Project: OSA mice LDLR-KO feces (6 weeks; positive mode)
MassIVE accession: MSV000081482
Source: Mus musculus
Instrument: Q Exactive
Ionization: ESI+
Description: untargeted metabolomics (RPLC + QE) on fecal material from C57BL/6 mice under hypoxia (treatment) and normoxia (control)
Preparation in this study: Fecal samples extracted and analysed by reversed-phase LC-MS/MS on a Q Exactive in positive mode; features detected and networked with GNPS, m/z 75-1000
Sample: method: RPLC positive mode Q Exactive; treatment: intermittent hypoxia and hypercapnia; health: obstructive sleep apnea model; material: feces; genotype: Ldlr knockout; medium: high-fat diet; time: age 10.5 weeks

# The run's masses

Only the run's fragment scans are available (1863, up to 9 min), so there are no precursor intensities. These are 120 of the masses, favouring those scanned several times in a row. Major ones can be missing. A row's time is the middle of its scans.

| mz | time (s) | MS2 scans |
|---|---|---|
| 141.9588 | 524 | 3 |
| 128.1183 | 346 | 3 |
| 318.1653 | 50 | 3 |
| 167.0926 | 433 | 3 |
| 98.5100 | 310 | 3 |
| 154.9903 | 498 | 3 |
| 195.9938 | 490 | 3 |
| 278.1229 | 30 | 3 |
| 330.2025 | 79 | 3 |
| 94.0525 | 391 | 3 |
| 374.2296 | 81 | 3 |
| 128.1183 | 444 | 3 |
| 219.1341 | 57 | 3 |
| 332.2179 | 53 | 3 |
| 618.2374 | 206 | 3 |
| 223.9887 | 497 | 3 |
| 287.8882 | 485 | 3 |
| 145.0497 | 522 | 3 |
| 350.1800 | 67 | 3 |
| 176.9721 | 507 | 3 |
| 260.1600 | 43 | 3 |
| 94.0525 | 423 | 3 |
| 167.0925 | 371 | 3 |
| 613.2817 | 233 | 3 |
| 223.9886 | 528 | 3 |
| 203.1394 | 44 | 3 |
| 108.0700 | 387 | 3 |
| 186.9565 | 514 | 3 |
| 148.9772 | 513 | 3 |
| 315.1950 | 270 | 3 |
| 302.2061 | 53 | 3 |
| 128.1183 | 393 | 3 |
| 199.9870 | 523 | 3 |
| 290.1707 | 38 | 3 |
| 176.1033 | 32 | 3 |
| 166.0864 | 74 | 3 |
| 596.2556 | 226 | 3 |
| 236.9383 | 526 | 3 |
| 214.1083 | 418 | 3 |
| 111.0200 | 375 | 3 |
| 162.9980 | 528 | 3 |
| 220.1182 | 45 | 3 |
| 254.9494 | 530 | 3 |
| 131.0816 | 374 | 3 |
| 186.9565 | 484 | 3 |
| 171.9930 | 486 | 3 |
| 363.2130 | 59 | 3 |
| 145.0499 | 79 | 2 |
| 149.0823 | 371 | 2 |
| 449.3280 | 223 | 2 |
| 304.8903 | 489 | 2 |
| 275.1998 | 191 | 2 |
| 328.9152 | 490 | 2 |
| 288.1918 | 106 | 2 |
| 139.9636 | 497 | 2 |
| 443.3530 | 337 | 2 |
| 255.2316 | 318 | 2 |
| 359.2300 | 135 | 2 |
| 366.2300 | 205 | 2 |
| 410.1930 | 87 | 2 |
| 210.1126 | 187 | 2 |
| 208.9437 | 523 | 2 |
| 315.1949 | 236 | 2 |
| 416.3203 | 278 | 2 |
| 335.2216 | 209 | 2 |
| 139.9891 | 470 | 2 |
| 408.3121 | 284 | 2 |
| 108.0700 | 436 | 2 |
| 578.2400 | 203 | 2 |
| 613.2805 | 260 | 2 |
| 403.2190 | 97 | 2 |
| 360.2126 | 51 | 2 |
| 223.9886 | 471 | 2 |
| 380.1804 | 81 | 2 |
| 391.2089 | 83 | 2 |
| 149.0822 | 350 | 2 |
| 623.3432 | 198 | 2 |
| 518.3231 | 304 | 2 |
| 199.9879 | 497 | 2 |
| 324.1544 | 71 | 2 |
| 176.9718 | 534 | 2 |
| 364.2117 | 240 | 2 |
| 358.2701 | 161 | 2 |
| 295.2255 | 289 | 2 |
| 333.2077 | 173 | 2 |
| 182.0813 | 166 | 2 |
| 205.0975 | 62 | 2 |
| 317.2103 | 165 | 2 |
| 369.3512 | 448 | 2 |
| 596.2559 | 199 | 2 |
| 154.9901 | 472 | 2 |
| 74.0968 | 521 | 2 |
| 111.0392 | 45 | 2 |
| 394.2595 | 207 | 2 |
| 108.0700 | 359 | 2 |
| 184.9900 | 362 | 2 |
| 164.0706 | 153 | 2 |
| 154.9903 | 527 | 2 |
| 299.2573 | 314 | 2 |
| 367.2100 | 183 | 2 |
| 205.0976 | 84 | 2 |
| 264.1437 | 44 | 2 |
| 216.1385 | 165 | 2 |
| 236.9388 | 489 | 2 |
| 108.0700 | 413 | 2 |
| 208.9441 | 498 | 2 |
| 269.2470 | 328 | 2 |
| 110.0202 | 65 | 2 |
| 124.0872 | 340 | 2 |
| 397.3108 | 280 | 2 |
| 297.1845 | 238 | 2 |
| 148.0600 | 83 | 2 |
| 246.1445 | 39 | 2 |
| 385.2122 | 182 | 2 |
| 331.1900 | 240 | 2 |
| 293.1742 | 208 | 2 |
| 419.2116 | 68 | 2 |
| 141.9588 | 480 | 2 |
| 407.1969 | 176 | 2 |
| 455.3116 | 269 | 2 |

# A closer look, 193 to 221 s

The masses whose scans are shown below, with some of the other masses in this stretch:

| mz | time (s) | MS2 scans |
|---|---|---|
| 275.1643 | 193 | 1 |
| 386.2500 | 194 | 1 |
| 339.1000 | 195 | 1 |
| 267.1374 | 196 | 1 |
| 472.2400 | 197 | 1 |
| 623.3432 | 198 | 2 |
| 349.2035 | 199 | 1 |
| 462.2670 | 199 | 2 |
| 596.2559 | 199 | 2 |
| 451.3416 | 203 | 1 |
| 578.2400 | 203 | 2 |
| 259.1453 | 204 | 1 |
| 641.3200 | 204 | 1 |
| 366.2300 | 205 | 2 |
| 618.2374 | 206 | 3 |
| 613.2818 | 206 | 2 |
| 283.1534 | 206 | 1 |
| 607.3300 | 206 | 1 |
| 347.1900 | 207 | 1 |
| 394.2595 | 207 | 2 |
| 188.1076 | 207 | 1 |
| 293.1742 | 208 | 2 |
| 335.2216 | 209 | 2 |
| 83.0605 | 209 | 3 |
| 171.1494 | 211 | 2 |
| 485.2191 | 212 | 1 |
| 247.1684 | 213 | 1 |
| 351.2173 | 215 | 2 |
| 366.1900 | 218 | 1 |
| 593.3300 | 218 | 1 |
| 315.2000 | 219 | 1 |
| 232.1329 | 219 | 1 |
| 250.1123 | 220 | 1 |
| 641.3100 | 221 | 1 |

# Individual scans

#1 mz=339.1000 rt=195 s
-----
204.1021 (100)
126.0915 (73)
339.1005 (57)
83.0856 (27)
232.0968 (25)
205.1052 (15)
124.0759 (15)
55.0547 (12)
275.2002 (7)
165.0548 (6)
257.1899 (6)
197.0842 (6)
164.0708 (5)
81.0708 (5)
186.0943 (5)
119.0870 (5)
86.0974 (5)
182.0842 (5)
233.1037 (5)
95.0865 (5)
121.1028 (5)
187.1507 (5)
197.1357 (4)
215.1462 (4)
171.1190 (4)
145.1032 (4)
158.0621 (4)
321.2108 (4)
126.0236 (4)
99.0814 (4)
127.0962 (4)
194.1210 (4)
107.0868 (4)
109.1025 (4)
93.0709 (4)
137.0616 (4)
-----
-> Candidate ion formulas, none certain: C15H19N2O5S+ 0.28. Low-mass fragments fit 83.0856 C6H11+, 81.0708 C6H9+, 55.0547 C4H7+.

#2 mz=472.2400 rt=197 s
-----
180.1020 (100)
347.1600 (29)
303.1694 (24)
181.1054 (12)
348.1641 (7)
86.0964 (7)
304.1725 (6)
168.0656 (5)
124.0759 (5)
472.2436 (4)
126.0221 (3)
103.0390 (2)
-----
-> Best ion formula, uncertain: C20H34N5O8+. This spectrum alone may not be enough to confirm it. Estimated probability 0.53.
Peak formulas, by exact mass:
472.2436: C20H34N5O8+ precursor
347.1600: C18H23N2O5+
303.1694: C17H23N2O3+
180.1020: C10H14NO2+
168.0656: C8H10NO3+
124.0759: C7H10NO+
86.0964: C5H12N+

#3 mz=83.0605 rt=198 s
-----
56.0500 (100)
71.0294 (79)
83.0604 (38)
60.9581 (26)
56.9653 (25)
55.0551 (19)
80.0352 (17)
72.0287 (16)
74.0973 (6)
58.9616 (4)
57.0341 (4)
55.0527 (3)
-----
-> The ion is C4H7N2+. This scan alone may not settle the call.

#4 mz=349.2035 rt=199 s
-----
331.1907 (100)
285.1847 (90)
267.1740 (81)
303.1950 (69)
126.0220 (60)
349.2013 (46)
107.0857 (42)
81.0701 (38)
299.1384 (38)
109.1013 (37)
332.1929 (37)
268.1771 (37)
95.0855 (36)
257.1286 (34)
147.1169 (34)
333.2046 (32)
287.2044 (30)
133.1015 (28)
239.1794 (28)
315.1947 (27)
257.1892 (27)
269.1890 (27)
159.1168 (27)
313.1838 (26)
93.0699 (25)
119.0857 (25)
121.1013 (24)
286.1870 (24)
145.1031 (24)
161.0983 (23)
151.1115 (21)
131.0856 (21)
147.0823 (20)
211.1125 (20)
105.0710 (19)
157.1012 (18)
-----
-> Best ion formula, uncertain: C20H29O5+. Estimated probability 0.80.
Peak formulas, by exact mass:
349.2013: C20H29O5+ precursor
331.1907: C20H27O4+
303.1950: C19H27O3+
285.1847: C19H25O2+
269.1890: C19H25O+
267.1740: C19H23O+
257.1892: C18H25O+
239.1794: C18H23+
159.1168: C12H15+
157.1012: C12H13+
151.1115: C10H15O+
147.1169: C11H15+
133.1015: C10H13+
131.0856: C10H11+
121.1013: C9H13+
119.0857: C9H11+
109.1013: C8H13+
107.0857: C8H11+
105.0710: C8H9+
95.0855: C7H11+
93.0699: C7H9+
81.0701: C6H9+

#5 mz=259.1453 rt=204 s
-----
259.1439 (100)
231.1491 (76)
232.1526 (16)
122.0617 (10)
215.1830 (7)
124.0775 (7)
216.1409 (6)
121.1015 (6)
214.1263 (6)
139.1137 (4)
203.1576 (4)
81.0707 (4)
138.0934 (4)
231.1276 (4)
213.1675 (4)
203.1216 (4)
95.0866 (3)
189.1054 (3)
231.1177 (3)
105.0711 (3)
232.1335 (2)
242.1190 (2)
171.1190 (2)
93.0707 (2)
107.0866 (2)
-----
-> Best ion formula, uncertain: C15H19N2O2+. This spectrum alone may not be enough to confirm it. Estimated probability 0.73.
Peak formulas, by exact mass:
259.1439: C15H19N2O2+ precursor
231.1491: C14H19N2O+
121.1015: C9H13+
95.0866: C7H11+
81.0707: C6H9+

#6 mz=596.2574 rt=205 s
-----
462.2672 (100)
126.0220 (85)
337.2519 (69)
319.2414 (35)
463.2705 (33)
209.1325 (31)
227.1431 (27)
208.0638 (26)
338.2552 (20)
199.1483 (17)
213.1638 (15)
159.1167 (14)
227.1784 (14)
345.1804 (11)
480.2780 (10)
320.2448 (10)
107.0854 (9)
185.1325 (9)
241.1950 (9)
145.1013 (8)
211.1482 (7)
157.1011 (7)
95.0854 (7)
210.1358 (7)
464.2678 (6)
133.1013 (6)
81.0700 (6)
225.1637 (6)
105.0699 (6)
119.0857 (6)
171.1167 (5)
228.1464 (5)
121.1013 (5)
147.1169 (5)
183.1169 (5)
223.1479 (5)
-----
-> Tentatively 3-Sulfocholyltaurine, CC(CCC(=O)NCCS(=O)(=O)O)C1CCC2C3C(O)CC4CC(OS(=O)(=O)O)CCC4(C)C3CC(O)C12C or a related isomer (C26H45NO10S2, [M+H]+). Estimated probability 0.52.
Candidates for C26H45NO10S2 [M+H]+, with the chance of each:
3-Sulfocholyltaurine, CC(CCC(=O)NCCS(=O)(=O)O)C1CCC2C3C(O)CC4CC(OS(=O)(=O)O)CCC4(C)C3CC(O)C12C, p=40%
CC(CCC(=O)NCCS(=O)(=O)O)C1CCC2C3C(OS(=O)(=O)O)CC4CC(O)CCC4(C)C3CC(O)C12C, p=13%
CC(CCC(=O)NCCS(=O)(=O)O)C1CCC2C3C(OS(=O)(=O)O)C(O)C4CC(O)CCC4(C)C3CCC12C, p=6%
not listed, p=41%
Peak formulas, by exact mass:
480.2780: C22H42NO10+
462.2672: C22H40NO9+
337.2519: C24H33O+
319.2414: C24H31+
241.1950: C18H25+
227.1784: C17H23+
227.1431: C16H19O+
225.1637: C17H21+
223.1479: C17H19+
213.1638: C16H21+
211.1482: C16H19+
209.1325: C16H17+
208.0638: C7H14NO4S+
199.1483: C15H19+
185.1325: C14H17+
183.1169: C14H15+
171.1167: C13H15+
159.1167: C12H15+
157.1011: C12H13+
147.1169: C11H15+
145.1013: C11H13+
133.1013: C10H13+
126.0220: C2H8NO3S+
121.1013: C9H13+
119.0857: C9H11+
107.0854: C8H11+
105.0699: C8H9+
95.0854: C7H11+
81.0700: C6H9+

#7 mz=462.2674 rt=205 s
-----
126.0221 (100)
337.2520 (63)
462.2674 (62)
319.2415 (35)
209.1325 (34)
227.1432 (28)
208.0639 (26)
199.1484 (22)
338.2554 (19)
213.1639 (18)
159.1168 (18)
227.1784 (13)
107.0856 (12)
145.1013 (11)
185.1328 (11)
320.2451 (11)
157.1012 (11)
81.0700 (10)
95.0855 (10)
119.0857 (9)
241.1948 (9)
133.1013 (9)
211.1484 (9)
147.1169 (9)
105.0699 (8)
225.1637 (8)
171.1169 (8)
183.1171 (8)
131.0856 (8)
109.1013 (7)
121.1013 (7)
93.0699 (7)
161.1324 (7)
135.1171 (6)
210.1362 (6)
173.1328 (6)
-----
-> Best ion formula, uncertain: C26H40NO4S+. Estimated probability 0.64.
Peak formulas, by exact mass:
462.2674: C26H40NO4S+ precursor
337.2520: C24H33O+
319.2415: C24H31+
241.1948: C18H25+
227.1784: C17H23+
227.1432: C16H19O+
225.1637: C17H21+
213.1639: C16H21+
211.1484: C16H19+
209.1325: C16H17+
208.0639: C7H14NO4S+
199.1484: C15H19+
185.1328: C14H17+
183.1171: C14H15+
173.1328: C13H17+
171.1169: C13H15+
161.1324: C12H17+
159.1168: C12H15+
157.1012: C12H13+
147.1169: C11H15+
145.1013: C11H13+
135.1171: C10H15+
133.1013: C10H13+
131.0856: C10H11+
126.0221: C2H8NO3S+
121.1013: C9H13+
119.0857: C9H11+
109.1013: C8H13+
107.0856: C8H11+
105.0699: C8H9+
95.0855: C7H11+
93.0699: C7H9+
81.0700: C6H9+

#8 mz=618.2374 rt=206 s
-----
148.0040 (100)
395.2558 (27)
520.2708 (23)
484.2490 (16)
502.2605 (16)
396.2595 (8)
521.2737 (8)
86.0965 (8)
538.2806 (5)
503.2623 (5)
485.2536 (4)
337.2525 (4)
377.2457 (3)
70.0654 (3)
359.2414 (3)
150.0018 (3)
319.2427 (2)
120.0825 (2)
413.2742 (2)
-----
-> Tentatively 3-Sulfocholyltaurine, CC(CCC(=O)NCCS(=O)(=O)O)C1CCC2C3C(O)CC4CC(OS(=O)(=O)O)CCC4(C)C3CC(O)C12C or a related isomer (C26H45NO10S2, [M+Na]+). Estimated probability 0.52.
Candidates for C26H45NO10S2 [M+Na]+, with the chance of each:
3-Sulfocholyltaurine, CC(CCC(=O)NCCS(=O)(=O)O)C1CCC2C3C(O)CC4CC(OS(=O)(=O)O)CCC4(C)C3CC(O)C12C, p=14%
CC(CCC(=O)NCCS(=O)(=O)O)C1CCC2C3C(OS(=O)(=O)O)CC4CC(O)CCC4(C)C3CC(O)C12C, p=9%
CC(CCC(=O)NCCS(=O)(=O)O)C1CCC2C3C(OS(=O)(=O)O)C(O)C4CC(O)CCC4(C)C3CCC12C, p=7%
not listed, p=70%
Peak formulas, by exact mass:
538.2806: C26H45NNaO7S+
520.2708: C26H43NNaO6S+
86.0965: C5H12N+

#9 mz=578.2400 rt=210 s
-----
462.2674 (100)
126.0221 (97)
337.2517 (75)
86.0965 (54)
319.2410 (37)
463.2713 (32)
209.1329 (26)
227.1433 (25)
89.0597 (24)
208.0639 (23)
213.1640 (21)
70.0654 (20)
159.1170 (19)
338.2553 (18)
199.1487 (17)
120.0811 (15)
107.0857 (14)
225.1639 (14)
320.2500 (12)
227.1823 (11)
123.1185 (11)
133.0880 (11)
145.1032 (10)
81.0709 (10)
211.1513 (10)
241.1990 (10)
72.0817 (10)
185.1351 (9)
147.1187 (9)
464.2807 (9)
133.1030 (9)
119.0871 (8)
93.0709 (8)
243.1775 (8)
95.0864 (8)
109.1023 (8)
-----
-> Tentatively 3-Sulfocholyltaurine, CC(CCC(=O)NCCS(=O)(=O)O)C1CCC2C3C(O)CC4CC(OS(=O)(=O)O)CCC4(C)C3CC(O)C12C or a related isomer (C26H45NO10S2, [M+H-H2O]+). Estimated probability 0.52.
Candidates, with the chance of each:
3-Sulfocholyltaurine, CC(CCC(=O)NCCS(=O)(=O)O)C1CCC2C3C(O)CC4CC(OS(=O)(=O)O)CCC4(C)C3CC(O)C12C as [M+H-H2O]+, p=20%
CC(CCC(=O)NCCS(=O)(=O)O)C1CCC2C3C(OS(=O)(=O)O)CC4CC(O)CCC4(C)C3CC(O)C12C as [M+H-H2O]+, p=7%
CC(CCC(=O)NCCS(=O)(=O)O)C1CCC2C3C(O)C=C4CC(OS(=O)(=O)O)CCC4(C)C3CCC12C as [M+H]+, p=6%
not listed, p=67%
Peak formulas, by exact mass:
462.2674: C22H40NO9+
337.2517: C24H33O+
320.2500: C24H32+•
319.2410: C24H31+
243.1775: C14H27OS+
241.1990: C15H29S+
227.1823: C14H27S+
227.1433: C16H19O+
225.1639: C17H21+
213.1640: C16H21+
211.1513: C13H23S+
209.1329: C16H17+
208.0639: C7H14NO4S+
199.1487: C15H19+
185.1351: C11H21S+
159.1170: C12H15+
133.0880: C9H11N+•
126.0221: C2H8NO3S+
120.0811: C8H10N+
109.1023: C8H13+
107.0857: C8H11+
95.0864: C7H11+
93.0709: C7H9+
89.0597: C4H9O2+
86.0965: C5H12N+
81.0709: C6H9+
72.0817: C4H10N+
70.0654: C4H8N+

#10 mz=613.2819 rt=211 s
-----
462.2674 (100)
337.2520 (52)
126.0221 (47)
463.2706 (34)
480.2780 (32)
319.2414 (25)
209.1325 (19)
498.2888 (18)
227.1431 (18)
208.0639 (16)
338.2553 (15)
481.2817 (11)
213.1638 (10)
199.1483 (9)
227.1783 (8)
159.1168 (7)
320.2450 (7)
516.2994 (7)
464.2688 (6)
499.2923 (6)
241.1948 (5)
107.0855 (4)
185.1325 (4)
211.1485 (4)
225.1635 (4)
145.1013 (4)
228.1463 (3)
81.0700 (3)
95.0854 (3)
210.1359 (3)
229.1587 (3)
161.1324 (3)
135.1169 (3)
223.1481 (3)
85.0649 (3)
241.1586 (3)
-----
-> Appears at about the same time as scan 8, and the two masses fit one molecule, C26H45NO10S2, as [M+Na]+ there and [M+NH4]+ here. Tentatively 3-Sulfocholyltaurine, CC(CCC(=O)NCCS(=O)(=O)O)C1CCC2C3C(O)CC4CC(OS(=O)(=O)O)CCC4(C)C3CC(O)C12C or a related isomer (C26H45NO10S2, [M+NH4]+). Estimated probability 0.52.
Candidates for C26H45NO10S2 [M+NH4]+, with the chance of each:
3-Sulfocholyltaurine, CC(CCC(=O)NCCS(=O)(=O)O)C1CCC2C3C(O)CC4CC(OS(=O)(=O)O)CCC4(C)C3CC(O)C12C, p=28%
CC(CCC(=O)NCCS(=O)(=O)O)C1CCC2C3C(OS(=O)(=O)O)CC4CC(O)CCC4(C)C3CC(O)C12C, p=14%
CC(CCC(=O)NCCS(=O)(=O)O)C1CCC2C3C(O)CC4CC(O)CCC4(C)C3CC(OS(=O)(=O)O)C12C (in silico), p=3%
not listed, p=55%
Peak formulas, by exact mass:
516.2994: C26H46NO7S+
498.2888: C23H48NO6S2+
480.2780: C22H42NO10+
464.2688: C22H42NO7S+
462.2674: C22H40NO9+
241.1948: C18H25+
227.1783: C17H23+
227.1431: C16H19O+
225.1635: C17H21+
213.1638: C16H21+
211.1485: C16H19+
208.0639: C7H14NO4S+
199.1483: C15H19+
185.1325: C14H17+
159.1168: C12H15+
126.0221: C2H8NO3S+
107.0855: C8H11+

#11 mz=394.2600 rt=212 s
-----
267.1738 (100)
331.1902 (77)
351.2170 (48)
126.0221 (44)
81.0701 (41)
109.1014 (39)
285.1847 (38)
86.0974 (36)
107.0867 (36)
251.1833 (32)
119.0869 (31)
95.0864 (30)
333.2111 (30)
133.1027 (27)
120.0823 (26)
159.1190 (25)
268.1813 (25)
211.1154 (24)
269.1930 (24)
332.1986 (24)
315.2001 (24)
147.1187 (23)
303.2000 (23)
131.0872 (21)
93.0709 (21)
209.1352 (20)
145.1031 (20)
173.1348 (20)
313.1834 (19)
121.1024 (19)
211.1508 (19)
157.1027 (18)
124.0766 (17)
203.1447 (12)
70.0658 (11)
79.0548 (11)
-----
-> The ion is C22H36NO5+. This scan alone may not settle the call. Estimated probability 0.91.
Peak formulas, by exact mass:
351.2170: C20H31O5+
332.1986: C20H28O4+•
331.1902: C20H27O4+
303.2000: C22H25N+•
285.1847: C19H25O2+
268.1813: C19H24O+•
267.1738: C19H23O+
109.1014: C8H13+
107.0867: C8H11+
95.0864: C7H11+
93.0709: C7H9+
81.0701: C6H9+
79.0548: C6H7+

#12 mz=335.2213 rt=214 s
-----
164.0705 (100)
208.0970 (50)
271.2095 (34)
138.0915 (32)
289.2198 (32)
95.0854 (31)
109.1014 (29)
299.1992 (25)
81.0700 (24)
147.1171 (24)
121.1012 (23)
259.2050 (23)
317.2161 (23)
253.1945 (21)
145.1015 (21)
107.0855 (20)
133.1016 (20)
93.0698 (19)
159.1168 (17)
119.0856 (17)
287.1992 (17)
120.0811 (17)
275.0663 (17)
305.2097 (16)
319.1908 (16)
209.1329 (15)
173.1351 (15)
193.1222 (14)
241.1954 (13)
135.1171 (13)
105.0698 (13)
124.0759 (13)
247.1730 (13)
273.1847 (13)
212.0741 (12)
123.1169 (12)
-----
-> Neutral losses: CH2O to 305.2097, 2 H2O to 299.1992. Low-mass fragments fit 159.1168 C12H15+, 147.1171 C11H15+, 145.1015 C11H13+, 135.1171 C10H15+, 133.1016 C10H13+, 123.1169 C9H15+, 121.1012 C9H13+, 120.0811 C8H10N+, 119.0856 C9H11+, 109.1014 C8H13+, 107.0855 C8H11+, 105.0698 C8H9+, 95.0854 C7H11+, 93.0698 C7H9+, 81.0700 C6H9+. Possible markers: 120.0811 (phenylalanine immonium).

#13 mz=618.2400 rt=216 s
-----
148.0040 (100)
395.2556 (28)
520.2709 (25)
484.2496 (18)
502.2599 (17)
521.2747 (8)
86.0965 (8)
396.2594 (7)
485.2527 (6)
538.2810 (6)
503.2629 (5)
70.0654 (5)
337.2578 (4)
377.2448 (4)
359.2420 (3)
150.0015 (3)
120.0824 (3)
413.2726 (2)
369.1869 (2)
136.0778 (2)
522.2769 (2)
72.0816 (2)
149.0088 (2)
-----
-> Tentatively 3-Sulfocholyltaurine, CC(CCC(=O)NCCS(=O)(=O)O)C1CCC2C3C(O)CC4CC(OS(=O)(=O)O)CCC4(C)C3CC(O)C12C or a related isomer (C26H45NO10S2, [M+Na]+). Estimated probability 0.52.
Candidates for C26H45NO10S2 [M+Na]+, with the chance of each:
3-Sulfocholyltaurine, CC(CCC(=O)NCCS(=O)(=O)O)C1CCC2C3C(O)CC4CC(OS(=O)(=O)O)CCC4(C)C3CC(O)C12C, p=14%
CC(CCC(=O)NCCS(=O)(=O)O)C1CCC2C3C(OS(=O)(=O)O)CC4CC(O)CCC4(C)C3CC(O)C12C, p=9%
CC(CCC(=O)NCCS(=O)(=O)O)C1CCC2C3C(OS(=O)(=O)O)C(O)C4CC(O)CCC4(C)C3CCC12C, p=7%
not listed, p=70%
Peak formulas, by exact mass:
538.2810: C26H45NNaO7S+
520.2709: C26H43NNaO6S+
86.0965: C5H12N+
70.0654: C4H8N+

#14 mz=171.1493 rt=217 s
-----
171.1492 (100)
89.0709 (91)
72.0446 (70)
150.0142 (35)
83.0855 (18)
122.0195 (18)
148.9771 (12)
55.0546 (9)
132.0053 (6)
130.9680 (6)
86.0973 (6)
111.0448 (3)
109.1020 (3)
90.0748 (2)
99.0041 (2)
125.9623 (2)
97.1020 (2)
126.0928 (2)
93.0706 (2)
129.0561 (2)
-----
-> Tentatively 3-Cyclohexyl-1,1-dimethylurea, CN(C)C(=O)NC1CCCCC1 (C9H18N2O, [M+H]+). Estimated probability 0.63.
Candidates for C9H18N2O [M+H]+, with the chance of each:
3-Cyclohexyl-1,1-dimethylurea, CN(C)C(=O)NC1CCCCC1, p=63%
not listed, p=37%
Peak formulas, by exact mass:
171.1492: C9H19N2O+ precursor
89.0709: C3H9N2O+
86.0973: C5H12N+
83.0855: C6H11+
72.0446: C3H6NO+
55.0546: C4H7+

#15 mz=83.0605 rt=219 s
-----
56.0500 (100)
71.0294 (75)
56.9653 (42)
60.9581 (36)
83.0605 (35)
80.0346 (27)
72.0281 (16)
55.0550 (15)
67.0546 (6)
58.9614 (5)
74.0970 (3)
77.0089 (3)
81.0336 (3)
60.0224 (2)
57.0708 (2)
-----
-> The ion is C4H7N2+. This scan alone may not settle the call. Much of the strong signal is not assigned to this ion.

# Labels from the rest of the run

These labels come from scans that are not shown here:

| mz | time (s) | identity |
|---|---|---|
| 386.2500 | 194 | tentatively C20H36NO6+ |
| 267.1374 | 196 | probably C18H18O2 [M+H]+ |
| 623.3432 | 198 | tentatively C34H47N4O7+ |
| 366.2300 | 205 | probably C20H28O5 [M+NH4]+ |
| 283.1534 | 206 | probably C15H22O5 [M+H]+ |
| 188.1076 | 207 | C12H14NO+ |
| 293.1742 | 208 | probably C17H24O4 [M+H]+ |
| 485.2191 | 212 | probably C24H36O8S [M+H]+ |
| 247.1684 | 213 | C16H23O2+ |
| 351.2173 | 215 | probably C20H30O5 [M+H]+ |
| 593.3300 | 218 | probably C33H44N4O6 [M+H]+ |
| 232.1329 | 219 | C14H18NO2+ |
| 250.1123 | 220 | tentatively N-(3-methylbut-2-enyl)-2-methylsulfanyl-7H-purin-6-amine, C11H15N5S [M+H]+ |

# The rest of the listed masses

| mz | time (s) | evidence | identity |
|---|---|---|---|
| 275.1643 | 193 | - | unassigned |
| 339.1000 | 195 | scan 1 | unassigned |
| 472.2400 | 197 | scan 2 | tentatively C20H34N5O8+ |
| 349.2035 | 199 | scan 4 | tentatively C20H29O5+ |
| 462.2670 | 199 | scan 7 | tentatively C26H40NO4S+ |
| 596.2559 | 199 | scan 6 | tentatively 3-Sulfocholyltaurine or an isomer, C26H45NO10S2 [M+H]+ |
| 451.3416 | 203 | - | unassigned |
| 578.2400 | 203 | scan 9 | tentatively 3-Sulfocholyltaurine or an isomer, C26H45NO10S2 [M+H-H2O]+ |
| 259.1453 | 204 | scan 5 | tentatively C15H19N2O2+ |
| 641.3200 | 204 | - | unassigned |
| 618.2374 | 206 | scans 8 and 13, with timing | probably [M+Na]+ of the molecule that gives 613.2818 (tentatively 3-Sulfocholyltaurine or an isomer) |
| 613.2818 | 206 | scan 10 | tentatively 3-Sulfocholyltaurine or an isomer, C26H45NO10S2 [M+NH4]+ |
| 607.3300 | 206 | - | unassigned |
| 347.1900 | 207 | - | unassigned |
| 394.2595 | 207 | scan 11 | probably C22H36NO5+ |
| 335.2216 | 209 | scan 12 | unassigned |
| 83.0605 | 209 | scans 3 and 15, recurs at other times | probably C4H7N2+ (perhaps background, or a peak's tail) |
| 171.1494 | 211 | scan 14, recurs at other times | tentatively 3-Cyclohexyl-1,1-dimethylurea, C9H18N2O [M+H]+ (perhaps background, or a peak's tail) |
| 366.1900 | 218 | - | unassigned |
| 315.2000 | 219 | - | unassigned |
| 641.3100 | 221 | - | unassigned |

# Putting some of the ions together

- At 206 s, 2 masses probably come from one molecule, tentatively 3-Sulfocholyltaurine or an isomer (C26H45NO10S2): 613.2818 [M+NH4]+ and 618.2374 [M+Na]+.